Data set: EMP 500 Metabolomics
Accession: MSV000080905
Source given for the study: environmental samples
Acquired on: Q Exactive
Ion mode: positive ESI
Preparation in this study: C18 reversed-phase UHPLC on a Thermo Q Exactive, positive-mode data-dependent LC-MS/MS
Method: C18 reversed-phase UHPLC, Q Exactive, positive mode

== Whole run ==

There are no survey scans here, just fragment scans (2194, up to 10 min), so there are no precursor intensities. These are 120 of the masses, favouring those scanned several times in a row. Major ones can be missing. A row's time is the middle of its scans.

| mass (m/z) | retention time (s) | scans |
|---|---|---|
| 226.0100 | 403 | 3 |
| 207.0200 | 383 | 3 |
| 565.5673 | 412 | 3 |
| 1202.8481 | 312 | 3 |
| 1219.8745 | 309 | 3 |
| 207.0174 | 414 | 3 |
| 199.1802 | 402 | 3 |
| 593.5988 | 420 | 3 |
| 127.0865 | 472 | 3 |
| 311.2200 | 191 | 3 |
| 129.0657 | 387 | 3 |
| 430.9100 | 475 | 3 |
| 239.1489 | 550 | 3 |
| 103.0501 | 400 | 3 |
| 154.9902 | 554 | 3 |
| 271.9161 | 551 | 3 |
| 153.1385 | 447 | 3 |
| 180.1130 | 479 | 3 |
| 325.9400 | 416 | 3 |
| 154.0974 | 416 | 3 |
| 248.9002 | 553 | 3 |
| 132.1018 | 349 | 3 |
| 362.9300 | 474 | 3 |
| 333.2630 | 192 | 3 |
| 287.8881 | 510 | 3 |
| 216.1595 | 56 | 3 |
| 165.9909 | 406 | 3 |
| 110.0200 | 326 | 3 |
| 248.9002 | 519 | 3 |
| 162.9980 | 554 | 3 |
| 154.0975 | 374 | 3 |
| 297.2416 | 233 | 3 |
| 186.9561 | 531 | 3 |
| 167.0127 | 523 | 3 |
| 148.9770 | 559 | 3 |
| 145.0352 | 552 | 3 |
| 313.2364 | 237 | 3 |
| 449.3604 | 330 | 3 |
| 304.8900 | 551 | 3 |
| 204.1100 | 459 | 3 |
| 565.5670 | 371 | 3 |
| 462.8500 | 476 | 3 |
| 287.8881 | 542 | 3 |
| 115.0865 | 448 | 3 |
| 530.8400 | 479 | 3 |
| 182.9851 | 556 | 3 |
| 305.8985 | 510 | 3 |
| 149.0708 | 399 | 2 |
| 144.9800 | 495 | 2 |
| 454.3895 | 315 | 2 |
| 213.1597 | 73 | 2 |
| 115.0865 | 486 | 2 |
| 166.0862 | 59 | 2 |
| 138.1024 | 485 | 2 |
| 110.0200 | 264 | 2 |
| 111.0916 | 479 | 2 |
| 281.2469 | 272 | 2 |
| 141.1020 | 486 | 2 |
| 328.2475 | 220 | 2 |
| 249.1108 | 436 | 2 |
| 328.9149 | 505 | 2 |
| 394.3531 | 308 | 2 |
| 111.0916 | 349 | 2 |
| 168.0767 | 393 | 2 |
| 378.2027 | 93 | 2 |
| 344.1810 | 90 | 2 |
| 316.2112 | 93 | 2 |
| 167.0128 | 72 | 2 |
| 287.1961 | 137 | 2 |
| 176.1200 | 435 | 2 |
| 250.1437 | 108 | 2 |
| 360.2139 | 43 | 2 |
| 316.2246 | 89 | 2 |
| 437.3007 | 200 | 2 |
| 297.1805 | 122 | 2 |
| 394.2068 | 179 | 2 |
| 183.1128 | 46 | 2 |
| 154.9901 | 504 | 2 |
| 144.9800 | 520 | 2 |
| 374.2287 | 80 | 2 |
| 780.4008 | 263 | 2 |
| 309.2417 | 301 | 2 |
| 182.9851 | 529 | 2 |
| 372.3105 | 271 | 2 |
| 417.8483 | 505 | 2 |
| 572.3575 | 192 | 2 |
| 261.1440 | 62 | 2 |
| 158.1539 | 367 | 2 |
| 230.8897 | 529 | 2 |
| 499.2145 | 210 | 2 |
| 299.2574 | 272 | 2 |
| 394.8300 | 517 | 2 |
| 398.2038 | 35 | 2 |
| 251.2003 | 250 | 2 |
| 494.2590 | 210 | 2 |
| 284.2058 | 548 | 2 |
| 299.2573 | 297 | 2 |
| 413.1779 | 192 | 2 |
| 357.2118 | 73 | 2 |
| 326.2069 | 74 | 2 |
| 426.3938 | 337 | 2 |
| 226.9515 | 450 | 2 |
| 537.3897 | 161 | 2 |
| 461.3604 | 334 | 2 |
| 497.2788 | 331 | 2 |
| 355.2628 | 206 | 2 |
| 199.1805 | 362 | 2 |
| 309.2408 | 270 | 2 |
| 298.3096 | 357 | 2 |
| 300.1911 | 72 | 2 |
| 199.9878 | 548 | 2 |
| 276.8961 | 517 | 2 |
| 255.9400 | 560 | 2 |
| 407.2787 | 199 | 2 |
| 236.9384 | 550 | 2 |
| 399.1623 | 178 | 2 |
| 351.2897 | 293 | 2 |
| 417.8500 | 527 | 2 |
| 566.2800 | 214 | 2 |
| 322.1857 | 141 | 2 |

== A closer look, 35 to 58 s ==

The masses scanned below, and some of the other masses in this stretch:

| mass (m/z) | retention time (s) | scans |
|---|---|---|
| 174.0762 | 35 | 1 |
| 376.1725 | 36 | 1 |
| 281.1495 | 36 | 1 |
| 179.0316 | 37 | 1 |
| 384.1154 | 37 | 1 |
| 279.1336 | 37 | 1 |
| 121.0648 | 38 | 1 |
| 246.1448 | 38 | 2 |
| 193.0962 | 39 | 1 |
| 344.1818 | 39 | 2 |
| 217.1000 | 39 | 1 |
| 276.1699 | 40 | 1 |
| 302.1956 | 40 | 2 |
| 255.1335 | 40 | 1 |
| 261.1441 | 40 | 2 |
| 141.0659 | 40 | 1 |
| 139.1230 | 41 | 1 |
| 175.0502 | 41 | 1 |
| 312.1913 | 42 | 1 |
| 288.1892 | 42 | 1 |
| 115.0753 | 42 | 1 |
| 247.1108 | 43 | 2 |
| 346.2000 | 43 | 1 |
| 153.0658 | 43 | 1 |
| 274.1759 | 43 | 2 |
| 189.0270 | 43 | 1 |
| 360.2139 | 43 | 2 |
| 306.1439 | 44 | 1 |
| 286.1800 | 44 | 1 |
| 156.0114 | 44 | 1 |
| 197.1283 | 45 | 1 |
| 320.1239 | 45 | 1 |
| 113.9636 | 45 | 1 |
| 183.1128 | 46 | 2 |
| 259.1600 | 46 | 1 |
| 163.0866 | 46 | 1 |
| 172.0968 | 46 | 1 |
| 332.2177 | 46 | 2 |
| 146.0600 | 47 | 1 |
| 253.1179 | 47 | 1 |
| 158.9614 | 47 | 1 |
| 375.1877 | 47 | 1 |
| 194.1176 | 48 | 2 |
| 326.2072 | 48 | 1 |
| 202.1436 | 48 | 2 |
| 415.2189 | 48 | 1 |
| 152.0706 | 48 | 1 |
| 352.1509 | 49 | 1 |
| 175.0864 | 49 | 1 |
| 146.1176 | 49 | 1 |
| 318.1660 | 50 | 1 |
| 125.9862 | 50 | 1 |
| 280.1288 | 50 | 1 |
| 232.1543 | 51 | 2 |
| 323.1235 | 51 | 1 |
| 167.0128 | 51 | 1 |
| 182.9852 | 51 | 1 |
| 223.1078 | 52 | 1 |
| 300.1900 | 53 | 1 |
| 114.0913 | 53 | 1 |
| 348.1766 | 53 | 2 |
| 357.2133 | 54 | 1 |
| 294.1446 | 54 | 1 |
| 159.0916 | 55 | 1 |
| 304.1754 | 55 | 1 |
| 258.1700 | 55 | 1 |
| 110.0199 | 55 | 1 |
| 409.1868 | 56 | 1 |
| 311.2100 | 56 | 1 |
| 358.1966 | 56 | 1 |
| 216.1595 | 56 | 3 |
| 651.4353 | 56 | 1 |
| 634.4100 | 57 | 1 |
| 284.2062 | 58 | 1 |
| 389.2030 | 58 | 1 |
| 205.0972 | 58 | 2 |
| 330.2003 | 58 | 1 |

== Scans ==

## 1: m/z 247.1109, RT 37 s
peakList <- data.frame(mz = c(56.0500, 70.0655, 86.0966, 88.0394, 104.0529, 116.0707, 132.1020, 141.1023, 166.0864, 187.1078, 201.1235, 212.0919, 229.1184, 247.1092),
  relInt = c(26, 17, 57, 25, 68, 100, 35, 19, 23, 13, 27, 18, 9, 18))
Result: [M+H]+ of C10H18N2O3S; a weak lead is Methionylproline, CSCCC(N)C(=O)N1CCCC1C(=O)O or something close to it.
Annotated peaks: 247.1092: C10H19N2O3S+ (precursor) | 201.1235: C9H17N2O3+ (loss of CH2S) | 187.1078: C8H15N2O3+ (loss of C2H4S) | 166.0864: C9H12NO2+ | 141.1023: C7H13N2O+ (loss of C3H6O2S) | 132.1020: C6H14NO2+ (loss of C4H5NOS) | 116.0707: C5H10NO2+ (loss of C5H9NOS) | 104.0529: C4H10NS+ (loss of C6H9NO3) | 88.0394: C3H6NO2+ (loss of C7H13NOS) | 86.0966: C5H12N+ (loss of C5H7NO3S) | 70.0655: C4H8N+ (loss of C6H11NO3S) | 56.0500: C3H6N+ (loss of C7H13NO3S)

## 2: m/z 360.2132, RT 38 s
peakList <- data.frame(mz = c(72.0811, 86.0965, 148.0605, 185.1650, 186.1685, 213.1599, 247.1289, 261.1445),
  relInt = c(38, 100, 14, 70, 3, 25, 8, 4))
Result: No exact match. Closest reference: Leucylvaline, CC(C)CC(N)C(=O)NC(C(=O)O)C(C)C ([M+H]+ 231.1703), shifted by +129.0426 (+C5H7NO3). Likely C16H29N3O6, observed as [M+H]+. The link is tentative.
Annotated peaks: 261.1445: C11H21N2O5+ (loss of C5H9NO) | 247.1289: C10H19N2O5+ (loss of C6H11NO) | 185.1650: C10H21N2O+ (loss of C6H9NO5) | 86.0965: C5H12N+ | 72.0811: C4H10N+

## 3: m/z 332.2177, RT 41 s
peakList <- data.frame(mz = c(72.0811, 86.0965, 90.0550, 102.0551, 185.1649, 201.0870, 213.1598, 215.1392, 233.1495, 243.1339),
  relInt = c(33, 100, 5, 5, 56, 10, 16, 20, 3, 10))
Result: [M+H]+ of C15H29N3O5; a weak lead is Leu-Val-Thr, CC(C)CC(N)C(=O)NC(C(=O)NC(C(=O)O)C(C)O)C(C)C or something close to it. Class: Polypeptides.
Annotated peaks: 243.1339: C11H19N2O4+ (loss of C4H11NO) | 215.1392: C10H19N2O3+ (loss of C5H11NO2) | 213.1598: C11H21N2O2+ (loss of C4H9NO3) | 201.0870: C8H13N2O4+ (loss of C7H17NO) | 185.1649: C10H21N2O+ (loss of C5H9NO4) | 102.0551: C4H8NO2+ | 90.0550: C3H8NO2+ | 86.0965: C5H12N+ | 72.0811: C4H10N+
Ranked candidates for C15H29N3O5 [M+H]+: Leu-Val-Thr, CC(C)CC(N)C(=O)NC(C(=O)NC(C(=O)O)C(C)O)C(C)C (9%) | Val-Leu-Thr, CC(C)CC(NC(=O)C(N)C(C)C)C(=O)NC(C(=O)O)C(C)O (5%) | Ile-Val-Thr, CCC(C)C(N)C(=O)NC(C(=O)NC(C(=O)O)C(C)O)C(C)C (4%) | not listed (82%)

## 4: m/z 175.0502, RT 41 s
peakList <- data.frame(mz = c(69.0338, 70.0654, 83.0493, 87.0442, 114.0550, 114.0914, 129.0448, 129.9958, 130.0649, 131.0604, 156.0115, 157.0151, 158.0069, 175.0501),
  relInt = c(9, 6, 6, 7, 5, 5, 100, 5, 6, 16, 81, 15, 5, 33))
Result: C9H7N2O2+; most likely C9H6N2O2 as [M+H]+. No structure assigned.
Annotated peaks: 175.0501: C9H7N2O2+ (precursor) | 131.0604: C8H7N2+ (loss of CO2) | 129.0448: C8H5N2+ (loss of CH2O2)
Ranked candidates for C9H6N2O2 [M+H]+: quinoxaline-2-carboxylic acid, O=C(O)c1cnc2ccccc2n1 (8%) | quinazoline-4-carboxylic acid, O=C(O)c1ncnc2ccccc12 (7%) | not listed (85%)

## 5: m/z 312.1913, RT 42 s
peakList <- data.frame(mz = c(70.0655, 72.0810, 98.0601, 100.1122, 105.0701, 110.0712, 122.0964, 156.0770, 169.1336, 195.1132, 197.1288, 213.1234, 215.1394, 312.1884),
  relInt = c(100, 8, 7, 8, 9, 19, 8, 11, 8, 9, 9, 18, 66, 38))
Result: C15H26N3O4+; most likely C15H25N3O4 as [M+H]+. No structure assigned.
Annotated peaks: 312.1884: C15H26N3O4+ (precursor) | 215.1394: C10H19N2O3+ (loss of C5H7NO) | 213.1234: C10H17N2O3+ (loss of C5H9NO) | 197.1288: C10H17N2O2+ (loss of C5H9NO2) | 195.1132: C10H15N2O2+ (loss of C5H11NO2) | 169.1336: C9H17N2O+ (loss of C6H9NO3) | 156.0770: C6H10N3O2+ (loss of C9H16O2) | 122.0964: C8H12N+ (loss of C7H14N2O4) | 110.0712: C5H8N3+ | 105.0701: C8H9+ | 100.1122: C6H14N+ | 98.0601: C5H8NO+ | 72.0810: C4H10N+ | 70.0655: C4H8N+
Ranked candidates for C15H25N3O4 [M+H]+: Pro-Pro-Val, CC(C)C(NC(=O)C1CCCN1C(=O)C1CCCN1)C(=O)O (39%) | Val-pro-pro, CC(C)C(N)C(=O)N1CCCC1C(=O)N1CCCC1C(=O)O (11%) | Pro-Val-Pro, CC(C)C(NC(=O)C1CCCN1)C(=O)N1CCCC1C(=O)O (7%) | not listed (43%)

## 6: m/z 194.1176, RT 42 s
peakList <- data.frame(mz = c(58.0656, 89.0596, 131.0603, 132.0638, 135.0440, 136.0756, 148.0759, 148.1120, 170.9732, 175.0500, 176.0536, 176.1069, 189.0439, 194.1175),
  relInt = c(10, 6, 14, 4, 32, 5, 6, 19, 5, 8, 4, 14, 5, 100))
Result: C11H16NO2+; most likely C11H15NO2 as [M+H]+. No structure assigned.
Annotated peaks: 194.1175: C11H16NO2+ (precursor) | 176.1069: C11H14NO+ (loss of H2O) | 148.1120: C10H14N+ (loss of CH2O2) | 148.0759: C9H10NO+ (loss of C2H6O) | 136.0756: C8H10NO+ (loss of C3H6O) | 135.0440: C8H7O2+ (loss of C3H9N) | 58.0656: C3H8N+ (loss of C8H8O2)

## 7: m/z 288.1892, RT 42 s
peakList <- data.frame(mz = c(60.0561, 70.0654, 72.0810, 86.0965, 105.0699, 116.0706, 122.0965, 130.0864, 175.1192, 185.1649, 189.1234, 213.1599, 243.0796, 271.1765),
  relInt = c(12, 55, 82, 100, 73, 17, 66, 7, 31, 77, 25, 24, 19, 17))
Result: Low-mass fragments fit 86.0965 C5H12N+, 72.0810 C4H10N+, 70.0654 C4H8N+.

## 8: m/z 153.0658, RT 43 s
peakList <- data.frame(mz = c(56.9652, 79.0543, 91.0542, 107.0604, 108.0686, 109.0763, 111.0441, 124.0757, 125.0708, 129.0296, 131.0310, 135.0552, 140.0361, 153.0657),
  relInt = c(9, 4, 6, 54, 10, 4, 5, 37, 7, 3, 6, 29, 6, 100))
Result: C7H9N2O2+; most likely C7H8N2O2 as [M+H]+. No structure assigned.
Annotated peaks: 153.0657: C7H9N2O2+ (precursor) | 135.0552: C7H7N2O+ (loss of H2O) | 125.0708: C6H9N2O+ (loss of CO) | 111.0441: C6H7O2+ (loss of CH2N2) | 109.0763: C6H9N2+ (loss of CO2) | 108.0686: C6H8N2+• | 107.0604: C6H7N2+ (loss of CH2O2) | 79.0543: C6H7+ (loss of CH2N2O2)

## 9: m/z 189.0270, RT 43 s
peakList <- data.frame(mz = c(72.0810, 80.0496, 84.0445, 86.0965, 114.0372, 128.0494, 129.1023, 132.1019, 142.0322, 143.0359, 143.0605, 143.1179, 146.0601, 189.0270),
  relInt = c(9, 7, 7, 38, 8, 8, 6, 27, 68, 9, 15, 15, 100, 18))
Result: The ion is C7H6N2NaO3+. This ion alone may not settle the call. Some main peaks are unassigned, so the spectrum may be mixed.

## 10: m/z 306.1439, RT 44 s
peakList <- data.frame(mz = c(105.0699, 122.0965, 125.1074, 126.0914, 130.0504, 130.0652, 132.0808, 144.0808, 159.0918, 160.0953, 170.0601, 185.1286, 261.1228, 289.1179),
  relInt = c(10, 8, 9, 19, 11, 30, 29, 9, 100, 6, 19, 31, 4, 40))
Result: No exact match. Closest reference: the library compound, CC(C)(NC(=O)C(N)Cc1c[nH]c2ccccc12)C(=O)O ([M+H]+ 290.1499), shifted by +15.9949 (+O). That gives C15H19N3O4 ([M+H]+). The link is tentative.
Annotated peaks: 289.1179: C15H17N2O4+ (loss of NH3) | 261.1228: C14H17N2O3+ (loss of CH3NO) | 170.0601: C11H8NO+ (loss of C4H12N2O3) | 159.0918: C10H11N2+ (loss of C5H9NO4) | 144.0808: C10H10N+ (loss of C5H10N2O4) | 132.0808: C9H10N+ (loss of C6H10N2O4) | 130.0652: C9H8N+ (loss of C6H12N2O4)

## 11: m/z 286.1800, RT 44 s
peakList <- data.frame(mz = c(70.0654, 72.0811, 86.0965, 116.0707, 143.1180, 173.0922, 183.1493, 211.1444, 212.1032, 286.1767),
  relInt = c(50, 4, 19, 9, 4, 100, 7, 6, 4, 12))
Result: Ion formula probably C18H24NO2+. The call may need more than this one scan. Some main peaks are unassigned, so the spectrum may be mixed.

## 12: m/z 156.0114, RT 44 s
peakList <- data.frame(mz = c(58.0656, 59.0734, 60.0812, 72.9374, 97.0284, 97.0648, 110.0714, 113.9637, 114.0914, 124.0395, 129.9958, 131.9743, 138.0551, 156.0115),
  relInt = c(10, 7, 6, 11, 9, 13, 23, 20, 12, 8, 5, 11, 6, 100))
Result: Mass differences fit C3H6 to 113.9637. Low-mass fragments fit 124.0395 C6H6NO2+.

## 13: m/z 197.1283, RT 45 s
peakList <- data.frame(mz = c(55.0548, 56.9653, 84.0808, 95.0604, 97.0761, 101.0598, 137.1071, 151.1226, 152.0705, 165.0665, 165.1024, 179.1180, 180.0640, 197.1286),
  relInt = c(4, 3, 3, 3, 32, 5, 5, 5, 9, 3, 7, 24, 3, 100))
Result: The ion is C10H17N2O2+. A better scan would help confirm this.
Annotated peaks: 197.1286: C10H17N2O2+ (precursor) | 179.1180: C10H15N2O+ (loss of H2O) | 165.1024: C9H13N2O+ (loss of CH4O) | 152.0705: C8H10NO2+ (loss of C2H7N) | 151.1226: C9H15N2+ (loss of CH2O2) | 137.1071: C8H13N2+ (loss of C2H4O2) | 101.0598: C5H9O2+ (loss of C5H8N2) | 97.0761: C5H9N2+ (loss of C5H8O2) | 95.0604: C5H7N2+ (loss of C5H10O2) | 84.0808: C5H10N+ (loss of C5H7NO2) | 55.0548: C4H7+ (loss of C6H10N2O2)

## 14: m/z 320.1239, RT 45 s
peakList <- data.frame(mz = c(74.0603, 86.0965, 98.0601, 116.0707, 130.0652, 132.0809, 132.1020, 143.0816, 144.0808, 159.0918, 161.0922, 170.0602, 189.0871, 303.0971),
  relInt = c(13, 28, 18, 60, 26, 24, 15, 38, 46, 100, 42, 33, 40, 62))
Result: [M+H]+ of C15H17N3O5; a weak lead is Tryptophyl-Aspartate, NC(Cc1c[nH]c2ccccc12)C(=O)NC(CC(=O)O)C(=O)O or something close to it. Class: Carboxylic acids and derivatives.
Annotated peaks: 303.0971: C15H15N2O5+ (loss of NH3) | 189.0871: C7H13N2O4+ (loss of C8H5NO) | 170.0602: C11H8NO+ (loss of C4H10N2O4) | 161.0922: C6H13N2O3+ (loss of C9H5NO2) | 159.0918: C10H11N2+ (loss of C5H7NO5) | 144.0808: C10H10N+ (loss of C5H8N2O5) | 143.0816: C6H11N2O2+ (loss of C9H7NO3) | 132.0809: C9H10N+ (loss of C6H8N2O5) | 130.0652: C9H8N+ (loss of C6H10N2O5) | 116.0707: C5H10NO2+ | 98.0601: C5H8NO+ | 86.0965: C5H12N+ | 74.0603: C3H8NO+

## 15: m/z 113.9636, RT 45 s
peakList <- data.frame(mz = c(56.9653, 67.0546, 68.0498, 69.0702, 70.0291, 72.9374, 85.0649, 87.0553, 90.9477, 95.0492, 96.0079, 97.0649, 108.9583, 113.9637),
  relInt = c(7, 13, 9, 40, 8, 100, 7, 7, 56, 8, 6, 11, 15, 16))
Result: Reads as iron adduct ion (FeC2H4NO+). A better scan would help confirm this.

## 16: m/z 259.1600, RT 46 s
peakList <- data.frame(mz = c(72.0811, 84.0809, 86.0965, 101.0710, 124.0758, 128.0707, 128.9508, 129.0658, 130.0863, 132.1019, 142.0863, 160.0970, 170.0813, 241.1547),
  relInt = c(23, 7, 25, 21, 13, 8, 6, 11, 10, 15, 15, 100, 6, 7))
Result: Low-mass fragments fit 101.0710 C4H9N2O+, 86.0965 C5H12N+, 84.0809 C5H10N+, 72.0811 C4H10N+.

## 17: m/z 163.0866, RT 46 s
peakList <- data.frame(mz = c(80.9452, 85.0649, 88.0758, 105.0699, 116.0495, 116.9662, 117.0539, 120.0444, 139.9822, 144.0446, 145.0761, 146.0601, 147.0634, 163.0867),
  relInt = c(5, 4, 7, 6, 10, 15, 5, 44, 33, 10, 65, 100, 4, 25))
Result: Ion formula probably C9H11N2O+. This ion alone may not settle the call.
Annotated peaks: 163.0867: C9H11N2O+ (precursor) | 146.0601: C9H8NO+ (loss of NH3) | 145.0761: C9H9N2+ (loss of H2O) | 120.0444: C7H6NO+ (loss of C2H5N) | 116.0495: C8H6N+ (loss of CH5NO) | 105.0699: C8H9+ (loss of CH2N2O)

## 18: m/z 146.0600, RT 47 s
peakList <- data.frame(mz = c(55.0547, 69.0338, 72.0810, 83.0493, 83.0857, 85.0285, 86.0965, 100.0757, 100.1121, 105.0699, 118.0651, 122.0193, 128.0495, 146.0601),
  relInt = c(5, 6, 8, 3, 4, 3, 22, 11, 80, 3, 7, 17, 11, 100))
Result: Ion formula probably C9H8NO+. A better scan would help confirm this. Some main peaks are unassigned, so the spectrum may be mixed.

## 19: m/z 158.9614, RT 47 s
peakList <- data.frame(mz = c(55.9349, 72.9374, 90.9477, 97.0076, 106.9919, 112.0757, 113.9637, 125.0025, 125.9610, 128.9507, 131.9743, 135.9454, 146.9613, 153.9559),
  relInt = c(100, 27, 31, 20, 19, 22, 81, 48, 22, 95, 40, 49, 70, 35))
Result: Reads as salt cluster ion.

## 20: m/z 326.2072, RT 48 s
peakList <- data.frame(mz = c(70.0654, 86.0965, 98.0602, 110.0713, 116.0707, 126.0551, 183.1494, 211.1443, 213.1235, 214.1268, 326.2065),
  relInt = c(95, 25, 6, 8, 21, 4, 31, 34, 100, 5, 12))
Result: [M+H]+ of C16H27N3O4; a weak lead is Ile-Pro-Pro, CCC(C)C(N)C(=O)N1CCCC1C(=O)N1CCCC1C(=O)O or something close to it.
Annotated peaks: 326.2065: C16H28N3O4+ (precursor) | 213.1235: C10H17N2O3+ (loss of C6H11NO) | 211.1443: C11H19N2O2+ (loss of C5H9NO2) | 183.1494: C10H19N2O+ (loss of C6H9NO3) | 126.0551: C6H8NO2+ | 116.0707: C5H10NO2+ | 110.0713: C5H8N3+ | 98.0602: C5H8NO+ | 86.0965: C5H12N+ | 70.0654: C4H8N+

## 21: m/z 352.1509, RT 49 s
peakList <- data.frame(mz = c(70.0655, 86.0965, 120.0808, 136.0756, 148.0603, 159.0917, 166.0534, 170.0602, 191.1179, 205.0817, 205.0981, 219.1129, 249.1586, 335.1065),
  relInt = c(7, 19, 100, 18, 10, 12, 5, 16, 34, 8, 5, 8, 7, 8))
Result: [M+H]+ of C16H21N3O6; a weak lead is Phe-Gly-Glu, NC(Cc1ccccc1)C(=O)NCC(=O)NC(CCC(=O)O)C(=O)O or something close to it.
Annotated peaks: 249.1586: C14H21N2O2+ (loss of C2HNO4) | 219.1129: C12H15N2O2+ (loss of C4H7NO4) | 205.0981: C11H13N2O2+ (loss of C5H9NO4) | 205.0817: C7H13N2O5+ (loss of C9H9NO) | 191.1179: C11H15N2O+ (loss of C5H7NO5) | 170.0602: C11H8NO+ (loss of C5H14N2O5) | 159.0917: C10H11N2+ (loss of C6H11NO6) | 148.0603: C5H10NO4+ | 136.0756: C8H10NO+ | 120.0808: C8H10N+ | 86.0965: C5H12N+ | 70.0655: C4H8N+

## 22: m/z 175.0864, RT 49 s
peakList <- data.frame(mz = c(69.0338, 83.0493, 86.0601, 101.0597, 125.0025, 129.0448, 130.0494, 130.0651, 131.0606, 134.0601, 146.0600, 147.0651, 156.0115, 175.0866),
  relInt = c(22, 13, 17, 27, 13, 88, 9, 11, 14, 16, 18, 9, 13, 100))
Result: C10H11N2O+; most likely C10H10N2O as [M+H]+. No structure assigned.
Annotated peaks: 175.0866: C10H11N2O+ (precursor) | 146.0600: C9H8NO+ (loss of CH3N) | 134.0601: C8H8NO+ (loss of C2H3N) | 131.0606: C8H7N2+ (loss of C2H4O) | 130.0651: C9H8N+ (loss of CH3NO) | 129.0448: C8H5N2+ (loss of C2H6O) | 86.0601: C4H8NO+ (loss of C6H3N) | 83.0493: C5H7O+ (loss of C5H4N2) | 69.0338: C4H5O+ (loss of C6H6N2)

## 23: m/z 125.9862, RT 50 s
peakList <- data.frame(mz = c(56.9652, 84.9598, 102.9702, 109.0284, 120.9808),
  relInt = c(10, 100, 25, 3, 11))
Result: Reads as calcium adduct ion (CaC3H4NO2+).

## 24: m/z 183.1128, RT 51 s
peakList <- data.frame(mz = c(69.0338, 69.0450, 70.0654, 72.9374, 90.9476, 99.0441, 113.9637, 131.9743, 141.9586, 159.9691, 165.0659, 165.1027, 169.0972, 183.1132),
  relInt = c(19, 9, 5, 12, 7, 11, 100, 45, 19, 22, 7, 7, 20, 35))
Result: Ion formula probably C9H15N2O2+. This ion alone may not settle the call. Some main peaks are unassigned, so the spectrum may be mixed.

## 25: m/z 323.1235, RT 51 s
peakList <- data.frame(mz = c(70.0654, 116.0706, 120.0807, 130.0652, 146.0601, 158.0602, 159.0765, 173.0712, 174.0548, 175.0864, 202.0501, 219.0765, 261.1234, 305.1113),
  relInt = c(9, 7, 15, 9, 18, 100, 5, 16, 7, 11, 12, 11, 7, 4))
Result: Ion formula probably C15H19N2O6+.
Annotated peaks: 261.1234: C14H17N2O3+ (loss of CH2O3) | 219.0765: C11H11N2O3+ (loss of C4H8O3) | 202.0501: C11H8NO3+ (loss of C4H11NO3) | 175.0864: C10H11N2O+ (loss of C5H8O5) | 174.0548: C10H8NO2+ (loss of C5H11NO4) | 173.0712: C10H9N2O+ (loss of C5H10O5) | 159.0765: C6H11N2O3+ (loss of C9H8O3) | 158.0602: C10H8NO+ (loss of C5H11NO5) | 146.0601: C9H8NO+ (loss of C6H11NO5) | 130.0652: C9H8N+ (loss of C6H11NO6) | 120.0807: C8H10N+ | 116.0706: C5H10NO2+ | 70.0654: C4H8N+

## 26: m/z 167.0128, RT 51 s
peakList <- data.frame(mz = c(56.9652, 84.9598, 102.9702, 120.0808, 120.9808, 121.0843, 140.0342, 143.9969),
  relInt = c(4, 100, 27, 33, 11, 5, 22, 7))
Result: Reads as calcium adduct ion (CaC5H7N2O2+).

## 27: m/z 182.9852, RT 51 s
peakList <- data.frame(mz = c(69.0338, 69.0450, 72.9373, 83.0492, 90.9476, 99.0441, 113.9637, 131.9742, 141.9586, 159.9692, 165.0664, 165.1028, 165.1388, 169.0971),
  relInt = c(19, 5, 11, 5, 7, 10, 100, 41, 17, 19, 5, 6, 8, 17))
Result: Reads as inorganic or metal-containing ion.

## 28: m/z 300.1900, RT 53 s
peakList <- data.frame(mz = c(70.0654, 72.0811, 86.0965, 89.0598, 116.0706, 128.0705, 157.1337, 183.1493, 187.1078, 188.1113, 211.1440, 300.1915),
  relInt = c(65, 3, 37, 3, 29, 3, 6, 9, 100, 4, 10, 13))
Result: [M+H]+ of C14H25N3O4; a weak lead is Leu-Ala-Pro, CC(C)CC(N)C(=O)NC(C)C(=O)N1CCCC1C(=O)O or something close to it.
Annotated peaks: 300.1915: C14H26N3O4+ (precursor) | 211.1440: C11H19N2O2+ (loss of C3H7NO2) | 187.1078: C8H15N2O3+ (loss of C6H11NO) | 183.1493: C10H19N2O+ (loss of C4H7NO3) | 157.1337: C8H17N2O+ (loss of C6H9NO3) | 116.0706: C5H10NO2+ (loss of C9H16N2O2) | 86.0965: C5H12N+ | 70.0654: C4H8N+
Ranked candidates for C14H25N3O4 [M+H]+: Leu-Ala-Pro, CC(C)CC(N)C(=O)NC(C)C(=O)N1CCCC1C(=O)O (8%) | Ile-Ala-Pro, CCC(C)C(N)C(=O)NC(C)C(=O)N1CCCC1C(=O)O (5%) | not listed (87%)

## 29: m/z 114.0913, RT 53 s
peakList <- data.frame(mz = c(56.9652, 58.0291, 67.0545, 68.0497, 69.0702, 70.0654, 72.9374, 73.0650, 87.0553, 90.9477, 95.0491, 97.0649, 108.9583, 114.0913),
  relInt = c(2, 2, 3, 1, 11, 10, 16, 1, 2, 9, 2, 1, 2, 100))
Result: The ion is C6H12NO+.

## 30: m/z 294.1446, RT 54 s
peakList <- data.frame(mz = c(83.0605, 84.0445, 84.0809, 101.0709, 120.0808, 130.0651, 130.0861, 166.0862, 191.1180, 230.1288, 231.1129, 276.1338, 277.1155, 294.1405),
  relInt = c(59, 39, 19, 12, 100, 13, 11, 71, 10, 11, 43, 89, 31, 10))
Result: [M+H]+ of C14H19N3O4; a weak lead is Gln-Phe, NC(=O)CCC(N)C(=O)NC(Cc1ccccc1)C(=O)O or something close to it.
Annotated peaks: 276.1338: C14H18N3O3+ (loss of H2O) | 231.1129: C13H15N2O2+ (loss of CH5NO2) | 230.1288: C13H16N3O+ (loss of CH2O2 + H2O) | 191.1180: C11H15N2O+ (loss of C3H5NO3) | 166.0862: C9H12NO2+ (loss of C5H8N2O2) | 130.0861: C6H12NO2+ (loss of C8H8N2O2) | 130.0651: C9H8N+ (loss of C5H12N2O4) | 120.0808: C8H10N+ (loss of C6H10N2O4) | 101.0709: C4H9N2O+ (loss of C10H11NO3) | 84.0809: C5H10N+ | 84.0445: C4H6NO+ | 83.0605: C4H7N2+

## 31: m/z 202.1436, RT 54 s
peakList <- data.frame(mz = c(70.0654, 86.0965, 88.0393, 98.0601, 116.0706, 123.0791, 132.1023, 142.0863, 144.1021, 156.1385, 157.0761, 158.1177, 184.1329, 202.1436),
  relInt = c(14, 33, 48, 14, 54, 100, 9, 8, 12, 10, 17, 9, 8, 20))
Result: C10H20NO3+; most likely C10H19NO3 as [M+H]+. No structure assigned.
Annotated peaks: 202.1436: C10H20NO3+ (precursor) | 184.1329: C10H18NO2+ (loss of H2O) | 158.1177: C8H16NO2+ (loss of C2H4O) | 156.1385: C9H18NO+ (loss of CH2O2) | 144.1021: C7H14NO2+ (loss of C3H6O) | 142.0863: C7H12NO2+ (loss of C3H8O) | 132.1023: C6H14NO2+ (loss of C4H6O) | 116.0706: C5H10NO2+ (loss of C5H10O) | 98.0601: C5H8NO+ (loss of C5H12O2) | 88.0393: C3H6NO2+ (loss of C7H14O) | 86.0965: C5H12N+ (loss of C5H8O3) | 70.0654: C4H8N+ (loss of C6H12O3)
Ranked candidates for C10H19NO3 [M+H]+: C4:0 N-Acyl Leucine, CCCC(=O)NC(CC(C)C)C(=O)O (9%) | N-butyryl-isoleucine, CCCC(=O)NC(C(=O)O)C(C)CC (3%) | not listed (88%)

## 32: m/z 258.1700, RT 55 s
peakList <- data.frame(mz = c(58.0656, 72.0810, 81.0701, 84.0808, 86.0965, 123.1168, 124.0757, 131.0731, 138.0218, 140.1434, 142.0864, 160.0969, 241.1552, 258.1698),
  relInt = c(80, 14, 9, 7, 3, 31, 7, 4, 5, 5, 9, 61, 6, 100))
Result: [M+H]+ of C13H23NO4; best candidate, uncertain: 4-oxo-4-(2,2,6,6-tetramethylpiperidin-4-yl)oxybutanoic acid, CC1(C)CC(OC(=O)CCC(=O)O)CC(C)(C)N1.
Annotated peaks: 258.1698: C13H24NO4+ (precursor) | 160.0969: C7H14NO3+ (loss of C6H10O) | 142.0864: C7H12NO2+ (loss of C6H12O2) | 140.1434: C9H18N+ (loss of C4H6O4) | 124.0757: C7H10NO+ (loss of C6H14O3) | 123.1168: C9H15+ (loss of C4H9NO4) | 84.0808: C5H10N+ (loss of C8H14O4) | 81.0701: C6H9+ (loss of C7H15NO4) | 72.0810: C4H10N+ (loss of C9H14O4) | 58.0656: C3H8N+
Ranked candidates for C13H23NO4 [M+H]+: 4-oxo-4-(2,2,6,6-tetramethylpiperidin-4-yl)oxybutanoic acid, CC1(C)CC(OC(=O)CCC(=O)O)CC(C)(C)N1 (67%) | COC(=O)CC(=O)OC1CC(C)(C)NC(C)(C)C1 (4%) | not listed (29%)

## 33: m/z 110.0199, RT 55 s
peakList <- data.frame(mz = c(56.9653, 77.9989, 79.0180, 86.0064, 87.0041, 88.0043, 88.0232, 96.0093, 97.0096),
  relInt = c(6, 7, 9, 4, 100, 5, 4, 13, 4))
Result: Reads as inorganic or metal-containing ion. A better scan would help confirm this.

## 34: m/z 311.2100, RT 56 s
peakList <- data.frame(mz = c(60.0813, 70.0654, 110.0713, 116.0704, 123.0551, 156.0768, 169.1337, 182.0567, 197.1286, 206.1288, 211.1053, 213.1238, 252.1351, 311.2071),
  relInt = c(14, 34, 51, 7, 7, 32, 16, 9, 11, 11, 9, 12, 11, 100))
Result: Low-mass fragments fit 70.0654 C4H8N+, 60.0813 C3H10N+.

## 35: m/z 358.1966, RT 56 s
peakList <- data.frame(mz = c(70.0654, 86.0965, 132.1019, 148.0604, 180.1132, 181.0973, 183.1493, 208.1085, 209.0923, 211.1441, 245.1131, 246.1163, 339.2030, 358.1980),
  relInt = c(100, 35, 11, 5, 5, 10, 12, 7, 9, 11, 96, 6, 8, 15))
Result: [M+H]+ of C16H27N3O6; a weak lead is Ile-Pro-Glu, CCC(C)C(N)C(=O)N1CCCC1C(=O)NC(CCC(=O)O)C(=O)O or something close to it.
Annotated peaks: 358.1980: C16H28N3O6+ (precursor) | 245.1131: C10H17N2O5+ (loss of C6H11NO) | 211.1441: C11H19N2O2+ (loss of C5H9NO4) | 209.0923: C10H13N2O3+ (loss of C6H15NO3) | 208.1085: C10H14N3O2+ (loss of C6H14O4) | 183.1493: C10H19N2O+ (loss of C6H9NO5) | 181.0973: C9H13N2O2+ (loss of C7H15NO4) | 180.1132: C9H14N3O+ (loss of C7H14O5) | 148.0604: C5H10NO4+ | 132.1019: C6H14NO2+ | 86.0965: C5H12N+ | 70.0654: C4H8N+
Ranked candidates for C16H27N3O6 [M+H]+: Ile-Pro-Glu, CCC(C)C(N)C(=O)N1CCCC1C(=O)NC(CCC(=O)O)C(=O)O (13%) | Leu-Pro-Glu, CC(C)CC(N)C(=O)N1CCCC1C(=O)NC(CCC(=O)O)C(=O)O (10%) | not listed (77%)

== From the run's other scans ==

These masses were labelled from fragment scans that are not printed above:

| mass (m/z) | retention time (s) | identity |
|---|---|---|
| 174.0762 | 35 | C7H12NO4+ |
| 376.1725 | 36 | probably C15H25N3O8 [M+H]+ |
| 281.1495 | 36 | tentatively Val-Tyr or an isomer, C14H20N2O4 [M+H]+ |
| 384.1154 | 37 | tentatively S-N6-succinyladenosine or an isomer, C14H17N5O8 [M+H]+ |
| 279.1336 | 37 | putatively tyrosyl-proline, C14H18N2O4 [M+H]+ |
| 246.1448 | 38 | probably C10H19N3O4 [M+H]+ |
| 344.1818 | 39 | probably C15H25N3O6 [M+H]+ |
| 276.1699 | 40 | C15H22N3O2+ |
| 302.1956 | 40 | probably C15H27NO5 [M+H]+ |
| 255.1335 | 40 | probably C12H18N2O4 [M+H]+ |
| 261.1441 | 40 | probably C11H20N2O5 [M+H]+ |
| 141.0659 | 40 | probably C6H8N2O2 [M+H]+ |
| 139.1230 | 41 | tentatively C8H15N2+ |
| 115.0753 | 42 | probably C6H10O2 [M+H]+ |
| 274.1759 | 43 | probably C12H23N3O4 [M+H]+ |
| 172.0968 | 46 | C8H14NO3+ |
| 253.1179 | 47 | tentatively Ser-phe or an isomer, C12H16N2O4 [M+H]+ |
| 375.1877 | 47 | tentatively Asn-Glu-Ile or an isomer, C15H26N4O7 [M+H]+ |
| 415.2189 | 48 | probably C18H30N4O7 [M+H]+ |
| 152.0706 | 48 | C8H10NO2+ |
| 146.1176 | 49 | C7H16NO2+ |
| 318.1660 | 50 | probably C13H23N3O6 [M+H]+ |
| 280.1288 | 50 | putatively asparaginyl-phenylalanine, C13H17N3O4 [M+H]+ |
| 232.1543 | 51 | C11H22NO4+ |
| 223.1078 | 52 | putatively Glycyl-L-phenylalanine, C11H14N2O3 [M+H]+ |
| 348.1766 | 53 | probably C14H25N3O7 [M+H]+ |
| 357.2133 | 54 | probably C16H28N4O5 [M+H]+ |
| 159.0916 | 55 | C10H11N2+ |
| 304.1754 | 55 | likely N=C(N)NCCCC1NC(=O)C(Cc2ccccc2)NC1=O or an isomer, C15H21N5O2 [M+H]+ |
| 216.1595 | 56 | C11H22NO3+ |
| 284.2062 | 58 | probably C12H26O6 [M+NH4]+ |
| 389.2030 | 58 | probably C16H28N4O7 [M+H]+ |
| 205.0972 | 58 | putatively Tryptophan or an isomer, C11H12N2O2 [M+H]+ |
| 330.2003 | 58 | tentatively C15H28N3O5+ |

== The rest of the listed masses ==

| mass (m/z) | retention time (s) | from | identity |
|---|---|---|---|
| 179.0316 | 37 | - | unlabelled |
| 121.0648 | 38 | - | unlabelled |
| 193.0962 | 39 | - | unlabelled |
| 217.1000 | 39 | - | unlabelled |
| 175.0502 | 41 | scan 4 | probably C9H6N2O2 [M+H]+ |
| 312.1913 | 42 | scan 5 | probably C15H25N3O4 [M+H]+ |
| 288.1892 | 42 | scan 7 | unlabelled |
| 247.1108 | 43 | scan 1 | tentatively Methionylproline or an isomer, C10H18N2O3S [M+H]+ |
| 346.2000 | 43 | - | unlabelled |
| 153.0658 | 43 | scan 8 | probably C7H8N2O2 [M+H]+ |
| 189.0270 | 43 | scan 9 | probably C7H6N2NaO3+ (the spectrum may be mixed) |
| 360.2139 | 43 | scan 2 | probably C16H29N3O6 [M+H]+ |
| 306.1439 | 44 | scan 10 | probably C15H19N3O4 [M+H]+ |
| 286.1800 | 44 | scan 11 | tentatively C18H24NO2+ (the spectrum may be mixed) |
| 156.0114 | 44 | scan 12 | unlabelled |
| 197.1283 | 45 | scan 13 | probably C10H17N2O2+ |
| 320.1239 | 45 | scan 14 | tentatively Tryptophyl-Aspartate or an isomer, C15H17N3O5 [M+H]+ |
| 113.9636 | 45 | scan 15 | probably an iron adduct ion |
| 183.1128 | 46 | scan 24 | tentatively C9H15N2O2+ (the spectrum may be mixed) |
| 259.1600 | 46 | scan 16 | unlabelled |
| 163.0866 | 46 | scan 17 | tentatively C9H11N2O+ |
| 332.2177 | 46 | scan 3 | tentatively Leu-Val-Thr or an isomer, C15H29N3O5 [M+H]+ |
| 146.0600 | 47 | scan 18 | tentatively C9H8NO+ (the spectrum may be mixed) |
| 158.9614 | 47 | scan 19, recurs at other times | probably a salt cluster ion (perhaps background, or a peak's tail) |
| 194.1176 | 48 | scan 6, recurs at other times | probably C11H15NO2 [M+H]+ (perhaps background, or a peak's tail) |
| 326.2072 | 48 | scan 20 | tentatively Ile-Pro-Pro or an isomer, C16H27N3O4 [M+H]+ |
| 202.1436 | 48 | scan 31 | probably C10H19NO3 [M+H]+ |
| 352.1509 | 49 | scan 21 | tentatively Phe-Gly-Glu or an isomer, C16H21N3O6 [M+H]+ |
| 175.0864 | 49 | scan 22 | probably C10H10N2O [M+H]+ |
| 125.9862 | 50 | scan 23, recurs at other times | probably a calcium adduct ion (perhaps background, or a peak's tail) |
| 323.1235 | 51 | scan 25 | tentatively C15H19N2O6+ |
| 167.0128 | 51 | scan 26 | probably a calcium adduct ion |
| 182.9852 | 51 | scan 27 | probably an inorganic or metal-containing ion |
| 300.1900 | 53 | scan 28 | tentatively Leu-Ala-Pro or an isomer, C14H25N3O4 [M+H]+ |
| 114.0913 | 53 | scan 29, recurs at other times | probably C6H12NO+ (perhaps background, or a peak's tail) |
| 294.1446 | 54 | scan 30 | tentatively Gln-Phe or an isomer, C14H19N3O4 [M+H]+ |
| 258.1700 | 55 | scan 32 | tentatively 4-oxo-4-(2,2,6,6-tetramethylpiperidin-4-yl)oxybutanoic acid, C13H23NO4 [M+H]+, usually a lab contaminant |
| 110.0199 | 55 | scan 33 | probably an inorganic or metal-containing ion |
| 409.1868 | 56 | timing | probably [2M+H]+ of the molecule that gives 205.0972 (putatively Tryptophan or an isomer) |
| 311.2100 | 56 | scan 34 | unlabelled |
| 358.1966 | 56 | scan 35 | tentatively Ile-Pro-Glu or an isomer, C16H27N3O6 [M+H]+ |
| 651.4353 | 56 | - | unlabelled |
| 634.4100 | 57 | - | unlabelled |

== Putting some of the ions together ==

- At 58 s, 2 masses probably come from one molecule, putatively Tryptophan or an isomer (C11H12N2O2): 205.0972 [M+H]+ and 409.1868 [2M+H]+.